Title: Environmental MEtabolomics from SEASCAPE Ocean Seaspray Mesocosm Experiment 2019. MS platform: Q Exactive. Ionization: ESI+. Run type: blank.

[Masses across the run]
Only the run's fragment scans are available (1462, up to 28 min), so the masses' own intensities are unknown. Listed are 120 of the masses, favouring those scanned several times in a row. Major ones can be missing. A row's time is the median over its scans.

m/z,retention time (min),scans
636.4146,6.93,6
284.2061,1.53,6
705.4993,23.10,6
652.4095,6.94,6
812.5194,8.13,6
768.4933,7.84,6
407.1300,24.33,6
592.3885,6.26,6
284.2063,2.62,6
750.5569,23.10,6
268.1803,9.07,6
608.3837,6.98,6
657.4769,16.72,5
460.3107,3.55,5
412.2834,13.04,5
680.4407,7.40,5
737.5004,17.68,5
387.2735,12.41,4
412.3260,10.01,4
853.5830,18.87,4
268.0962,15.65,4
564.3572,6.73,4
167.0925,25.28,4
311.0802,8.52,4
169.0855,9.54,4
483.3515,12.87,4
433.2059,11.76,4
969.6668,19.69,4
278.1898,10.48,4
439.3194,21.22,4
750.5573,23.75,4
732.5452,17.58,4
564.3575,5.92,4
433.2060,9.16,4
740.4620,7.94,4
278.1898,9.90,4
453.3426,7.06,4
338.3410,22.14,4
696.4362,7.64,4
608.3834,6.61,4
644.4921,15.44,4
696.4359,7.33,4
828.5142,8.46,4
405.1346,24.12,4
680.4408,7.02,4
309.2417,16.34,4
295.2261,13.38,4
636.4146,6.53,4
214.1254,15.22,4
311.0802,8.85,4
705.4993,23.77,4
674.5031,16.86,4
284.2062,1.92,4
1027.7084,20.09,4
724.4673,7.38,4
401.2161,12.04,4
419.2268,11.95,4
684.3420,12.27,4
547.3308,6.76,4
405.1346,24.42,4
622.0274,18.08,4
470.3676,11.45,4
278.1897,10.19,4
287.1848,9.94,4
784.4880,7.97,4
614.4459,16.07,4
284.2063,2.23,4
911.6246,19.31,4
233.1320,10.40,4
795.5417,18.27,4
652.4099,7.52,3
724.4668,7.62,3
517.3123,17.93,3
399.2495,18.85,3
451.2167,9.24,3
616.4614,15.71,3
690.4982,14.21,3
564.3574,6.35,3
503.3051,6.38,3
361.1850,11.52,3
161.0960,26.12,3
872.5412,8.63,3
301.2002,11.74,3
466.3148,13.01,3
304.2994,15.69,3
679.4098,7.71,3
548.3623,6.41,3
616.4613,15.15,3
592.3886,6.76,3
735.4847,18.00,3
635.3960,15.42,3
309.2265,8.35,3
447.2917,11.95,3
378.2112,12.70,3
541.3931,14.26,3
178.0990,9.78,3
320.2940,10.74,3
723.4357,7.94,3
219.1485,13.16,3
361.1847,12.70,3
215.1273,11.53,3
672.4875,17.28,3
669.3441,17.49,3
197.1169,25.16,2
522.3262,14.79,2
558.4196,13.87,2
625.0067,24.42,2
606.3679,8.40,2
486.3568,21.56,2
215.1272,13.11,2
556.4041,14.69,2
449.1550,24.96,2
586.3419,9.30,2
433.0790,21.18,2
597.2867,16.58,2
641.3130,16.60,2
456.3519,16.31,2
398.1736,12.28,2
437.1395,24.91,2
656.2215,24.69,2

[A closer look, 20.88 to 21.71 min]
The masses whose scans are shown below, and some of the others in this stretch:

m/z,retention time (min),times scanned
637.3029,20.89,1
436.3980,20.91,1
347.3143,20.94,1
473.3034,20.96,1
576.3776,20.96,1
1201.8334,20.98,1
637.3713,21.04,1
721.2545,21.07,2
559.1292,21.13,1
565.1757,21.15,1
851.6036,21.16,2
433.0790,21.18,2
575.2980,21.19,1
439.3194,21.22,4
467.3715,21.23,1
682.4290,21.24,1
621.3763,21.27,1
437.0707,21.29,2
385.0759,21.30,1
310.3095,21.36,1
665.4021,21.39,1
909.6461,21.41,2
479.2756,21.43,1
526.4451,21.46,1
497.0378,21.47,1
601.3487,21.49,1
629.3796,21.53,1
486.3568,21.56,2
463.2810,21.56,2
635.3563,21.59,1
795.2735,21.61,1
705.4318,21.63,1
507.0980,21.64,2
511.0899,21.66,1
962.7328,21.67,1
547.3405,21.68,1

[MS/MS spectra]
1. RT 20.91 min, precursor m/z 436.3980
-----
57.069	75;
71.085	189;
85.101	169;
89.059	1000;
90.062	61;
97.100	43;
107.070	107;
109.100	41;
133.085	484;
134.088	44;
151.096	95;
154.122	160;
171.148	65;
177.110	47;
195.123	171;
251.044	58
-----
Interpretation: [M+NH4]+ of C24H50O5; a weak lead is 2-[2-[2-(2-hexadecoxyethoxy)ethoxy]ethoxy]ethanol, CCCCCCCCCCCCCCCCOCCOCCOCCOCCO or something close to it. Estimated probability 0.66. Likely class: Organooxygen compounds.
Peak formulas, by exact mass:
m/z 57.069 C4H9+
m/z 71.085 C5H11+
m/z 85.101 C6H13+
m/z 97.100 C7H13+
m/z 107.070 C4H11O3+
m/z 151.096 C6H15O4+
m/z 154.122 C9H16NO+
m/z 195.123 C8H19O5+

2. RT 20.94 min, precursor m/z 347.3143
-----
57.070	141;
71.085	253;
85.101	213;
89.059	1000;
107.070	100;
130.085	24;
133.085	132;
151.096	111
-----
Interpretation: [M+H]+ of C20H42O4; a weak lead is 2-[2-(2-tetradecoxyethoxy)ethoxy]ethanol, CCCCCCCCCCCCCCOCCOCCOCCO or something close to it. Estimated probability 0.53. Likely class: Organooxygen compounds.
Peak formulas, by exact mass:
m/z 57.070 C4H9+
m/z 71.085 C5H11+
m/z 85.101 C6H13+
m/z 107.070 C4H11O3+
m/z 151.096 C6H15O4+
Ranked candidates for C20H42O4 [M+H]+:
2-[2-(2-tetradecoxyethoxy)ethoxy]ethanol, CCCCCCCCCCCCCCOCCOCCOCCO (0.44)
something else (0.56)

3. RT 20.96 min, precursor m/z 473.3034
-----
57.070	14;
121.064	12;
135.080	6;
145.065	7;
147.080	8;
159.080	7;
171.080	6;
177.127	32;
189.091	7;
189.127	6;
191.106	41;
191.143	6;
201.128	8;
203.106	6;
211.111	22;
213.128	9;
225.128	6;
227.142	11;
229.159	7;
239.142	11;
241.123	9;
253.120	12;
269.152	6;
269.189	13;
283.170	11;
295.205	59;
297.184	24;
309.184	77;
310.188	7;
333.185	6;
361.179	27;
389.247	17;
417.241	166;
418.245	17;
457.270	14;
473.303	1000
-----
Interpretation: Mass differences fit C4H8 to 417.241. Fragments with one fitting formula: 121.064 C8H9O+, 57.070 C4H9+. No confident formula. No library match.

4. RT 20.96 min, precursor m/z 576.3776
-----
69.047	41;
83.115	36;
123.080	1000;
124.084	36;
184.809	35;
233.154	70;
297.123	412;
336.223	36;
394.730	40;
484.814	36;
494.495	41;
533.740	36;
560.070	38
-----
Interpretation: Fragments with one fitting formula: 123.080 C8H11O+. Tentative formulas, best first: C35H50N3O4+, score 0.11. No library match.

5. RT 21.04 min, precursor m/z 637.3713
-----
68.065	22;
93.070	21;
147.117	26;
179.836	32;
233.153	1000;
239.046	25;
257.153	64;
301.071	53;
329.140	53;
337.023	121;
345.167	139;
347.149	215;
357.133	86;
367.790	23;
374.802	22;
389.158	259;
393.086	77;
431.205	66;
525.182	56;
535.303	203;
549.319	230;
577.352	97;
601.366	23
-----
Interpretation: Ion formula probably C38H53O8+. Estimated probability 0.81.
Peak formulas, by exact mass:
m/z 233.153 C15H21O2+
m/z 257.153 C17H21O2+
m/z 347.149 C19H23O6+
m/z 357.133 C20H21O6+
m/z 389.158 C21H25O7+
m/z 431.205 C24H31O7+
m/z 535.303 C33H43O6+
m/z 549.319 C34H45O6+
m/z 577.352 C36H49O6+

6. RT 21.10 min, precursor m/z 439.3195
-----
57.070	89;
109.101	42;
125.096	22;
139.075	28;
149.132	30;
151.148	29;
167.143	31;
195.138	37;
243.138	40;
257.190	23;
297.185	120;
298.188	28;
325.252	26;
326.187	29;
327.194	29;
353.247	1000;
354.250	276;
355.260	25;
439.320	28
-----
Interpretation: Ion formula C29H43O3+; adduct and structure open. Estimated probability 0.97.
Peak formulas, by exact mass:
m/z 57.070 C4H9+
m/z 109.101 C8H13+
m/z 243.138 C16H19O2+
m/z 297.185 C20H25O2+
m/z 353.247 C24H33O2+
m/z 439.320 C29H43O3+ precursor

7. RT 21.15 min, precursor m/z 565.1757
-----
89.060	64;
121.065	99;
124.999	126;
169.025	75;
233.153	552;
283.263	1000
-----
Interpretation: Fragments with one fitting formula: 121.065 C8H9O+, 89.060 C4H9O2+. Tentative formulas, best first: C20H35N2NaO13P+, score 0.10. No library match.

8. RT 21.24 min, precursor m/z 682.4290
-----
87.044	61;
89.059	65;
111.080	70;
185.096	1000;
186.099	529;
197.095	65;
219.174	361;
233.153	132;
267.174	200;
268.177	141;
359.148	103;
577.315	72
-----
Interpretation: Fragments with one fitting formula: 111.080 C7H11O+, 89.059 C4H9O2+, 87.044 C4H7O2+. No confident formula. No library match.

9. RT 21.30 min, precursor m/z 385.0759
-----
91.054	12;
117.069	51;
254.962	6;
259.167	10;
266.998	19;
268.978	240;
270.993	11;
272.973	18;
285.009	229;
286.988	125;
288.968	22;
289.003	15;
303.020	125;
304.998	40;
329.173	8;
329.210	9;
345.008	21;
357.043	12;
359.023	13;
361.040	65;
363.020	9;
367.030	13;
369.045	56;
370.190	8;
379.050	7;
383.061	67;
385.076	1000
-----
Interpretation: Fragments with one fitting formula: 117.069 C9H9+, 91.054 C7H7+. No confident formula. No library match.

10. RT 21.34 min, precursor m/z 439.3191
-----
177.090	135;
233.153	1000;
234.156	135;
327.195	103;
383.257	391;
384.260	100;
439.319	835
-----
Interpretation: Likely formula C29H42O3 ([M+H]+, ion C29H43O3+). Estimated probability 0.99. Likely class: Benzene and substituted derivatives.
Peak formulas, by exact mass:
m/z 177.090 C11H13O2+
m/z 233.153 C15H21O2+
m/z 327.195 C21H27O3+
m/z 383.257 C25H35O3+
m/z 439.319 C29H43O3+ precursor

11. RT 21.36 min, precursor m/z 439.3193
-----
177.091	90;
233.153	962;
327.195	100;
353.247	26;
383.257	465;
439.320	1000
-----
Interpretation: Ion formula C29H43O3+; adduct and structure open. Estimated probability 1.00. Likely class: Benzene and substituted derivatives.
Peak formulas, by exact mass:
m/z 177.091 C11H13O2+
m/z 233.153 C15H21O2+
m/z 327.195 C21H27O3+
m/z 383.257 C25H35O3+
m/z 439.320 C29H43O3+ precursor

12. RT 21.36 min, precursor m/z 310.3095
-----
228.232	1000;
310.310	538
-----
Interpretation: Likely formula C20H39NO ([M+H]+, ion C20H40NO+). Estimated probability 0.85.
Peak formulas, by exact mass:
m/z 228.232 C14H30NO+
m/z 310.310 C20H40NO+ precursor
Ranked candidates for C20H39NO [M+H]+:
N-cyclohexyltetradecanamide, CCCCCCCCCCCCCC(=O)NC1CCCCC1 (0.22)
something else (0.78)

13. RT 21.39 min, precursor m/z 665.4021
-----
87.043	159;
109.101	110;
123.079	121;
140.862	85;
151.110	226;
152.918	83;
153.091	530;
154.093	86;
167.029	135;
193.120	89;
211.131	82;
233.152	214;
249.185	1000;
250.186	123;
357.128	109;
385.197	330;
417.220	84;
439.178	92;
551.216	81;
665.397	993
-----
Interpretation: Fragments with one fitting formula: 153.091 C9H13O2+, 109.101 C8H13+. No confident formula. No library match.

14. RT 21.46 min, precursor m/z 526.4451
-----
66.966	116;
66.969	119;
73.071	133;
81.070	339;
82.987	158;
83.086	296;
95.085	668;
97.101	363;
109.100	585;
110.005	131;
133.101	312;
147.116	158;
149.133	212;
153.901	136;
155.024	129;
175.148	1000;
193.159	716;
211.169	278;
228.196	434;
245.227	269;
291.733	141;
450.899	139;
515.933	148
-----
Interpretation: Fragments with one fitting formula: 147.116 C11H15+, 133.101 C10H13+, 109.100 C8H13+, 97.101 C7H13+, 95.085 C7H11+, 83.086 C6H11+, 81.070 C6H9+. No confident formula. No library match.

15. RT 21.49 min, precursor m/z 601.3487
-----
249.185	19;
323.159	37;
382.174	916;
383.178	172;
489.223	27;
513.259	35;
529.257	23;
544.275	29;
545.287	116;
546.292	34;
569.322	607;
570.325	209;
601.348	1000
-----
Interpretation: Mass differences fit CH4O to 569.322, C4H8 to 545.287. No confident formula. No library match.

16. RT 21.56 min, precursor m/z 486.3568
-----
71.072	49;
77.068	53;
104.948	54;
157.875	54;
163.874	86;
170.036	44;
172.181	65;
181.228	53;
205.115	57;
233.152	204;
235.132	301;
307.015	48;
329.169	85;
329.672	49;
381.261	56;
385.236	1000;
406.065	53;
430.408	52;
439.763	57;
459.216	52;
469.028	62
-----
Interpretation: Ion formula probably C30H48NO4+. Estimated probability 0.55.
Peak formulas, by exact mass:
m/z 233.152 C15H21O2+
m/z 235.132 C14H19O3+
m/z 385.236 C24H33O4+

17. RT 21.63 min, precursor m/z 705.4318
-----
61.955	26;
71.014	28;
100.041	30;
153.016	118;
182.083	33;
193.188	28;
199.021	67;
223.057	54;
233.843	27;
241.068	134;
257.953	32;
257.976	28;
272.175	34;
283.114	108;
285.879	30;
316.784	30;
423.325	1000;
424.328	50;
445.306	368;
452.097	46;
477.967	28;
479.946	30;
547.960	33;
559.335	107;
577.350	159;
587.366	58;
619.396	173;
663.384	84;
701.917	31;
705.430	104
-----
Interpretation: Ion formula probably C41H62NaO8+. Estimated probability 0.64.
Peak formulas, by exact mass:
m/z 153.016 C5H6NaO4+
m/z 199.021 C6H8NaO6+
m/z 223.057 C9H12NaO5+
m/z 241.068 C9H14NaO6+
m/z 283.114 C12H20NaO6+
m/z 423.325 C29H43O2+
m/z 445.306 C29H42NaO2+
m/z 577.350 C36H49O6+
m/z 663.384 C38H56NaO8+
m/z 705.430 C41H62NaO8+ precursor

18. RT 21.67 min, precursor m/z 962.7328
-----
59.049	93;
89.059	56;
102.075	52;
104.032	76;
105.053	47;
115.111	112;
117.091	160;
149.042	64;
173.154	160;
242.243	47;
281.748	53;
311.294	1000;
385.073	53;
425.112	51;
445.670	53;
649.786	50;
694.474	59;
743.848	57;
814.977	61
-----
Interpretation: Fragments with one fitting formula: 173.154 C10H21O2+, 117.091 C6H13O2+, 115.111 C7H15O+, 89.059 C4H9O2+, 59.049 C3H7O+. No confident formula. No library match.

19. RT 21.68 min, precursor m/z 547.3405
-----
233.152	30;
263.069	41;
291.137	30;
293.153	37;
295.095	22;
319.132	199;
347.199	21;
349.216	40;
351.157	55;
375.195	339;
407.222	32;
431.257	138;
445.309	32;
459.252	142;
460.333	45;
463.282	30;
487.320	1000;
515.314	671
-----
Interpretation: Ion formula probably C35H47O5+. Estimated probability 0.78.
Peak formulas, by exact mass:
m/z 263.069 C17H11O3+
m/z 319.132 C21H19O3+
m/z 349.216 C24H29O2+
m/z 351.157 C22H23O4+
m/z 375.195 C25H27O3+
m/z 431.257 C29H35O3+
m/z 459.252 C30H35O4+
m/z 487.320 C33H43O3+
m/z 515.314 C34H43O4+

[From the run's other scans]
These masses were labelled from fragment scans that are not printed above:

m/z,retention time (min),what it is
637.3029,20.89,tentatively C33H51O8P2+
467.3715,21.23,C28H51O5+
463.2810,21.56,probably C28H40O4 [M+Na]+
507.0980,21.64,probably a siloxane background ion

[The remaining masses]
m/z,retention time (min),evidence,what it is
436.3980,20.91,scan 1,"tentatively 2-[2-[2-(2-hexadecoxyethoxy)ethoxy]ethoxy]ethanol or an isomer, C24H50O5 [M+NH4]+, usually a lab contaminant"
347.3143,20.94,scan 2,"tentatively 2-[2-(2-tetradecoxyethoxy)ethoxy]ethanol or an isomer, C20H42O4 [M+H]+, usually a lab contaminant"
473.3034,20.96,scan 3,no label
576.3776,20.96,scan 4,no label
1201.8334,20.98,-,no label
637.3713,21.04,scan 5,tentatively C38H53O8+
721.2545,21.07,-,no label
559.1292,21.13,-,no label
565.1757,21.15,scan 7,no label
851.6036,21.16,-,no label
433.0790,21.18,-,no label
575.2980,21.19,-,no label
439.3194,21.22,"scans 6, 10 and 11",probably C29H42O3 [M+H]+
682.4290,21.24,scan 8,no label
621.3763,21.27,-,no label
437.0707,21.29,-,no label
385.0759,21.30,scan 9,no label
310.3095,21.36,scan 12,probably C20H39NO [M+H]+
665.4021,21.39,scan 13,no label
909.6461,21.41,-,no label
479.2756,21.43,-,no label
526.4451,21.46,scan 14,no label
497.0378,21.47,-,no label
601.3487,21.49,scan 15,no label
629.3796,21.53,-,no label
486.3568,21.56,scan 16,tentatively C30H48NO4+
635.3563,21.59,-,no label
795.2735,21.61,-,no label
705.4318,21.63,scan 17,tentatively C41H62NaO8+
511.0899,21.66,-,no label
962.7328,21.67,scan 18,no label
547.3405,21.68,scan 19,tentatively C35H47O5+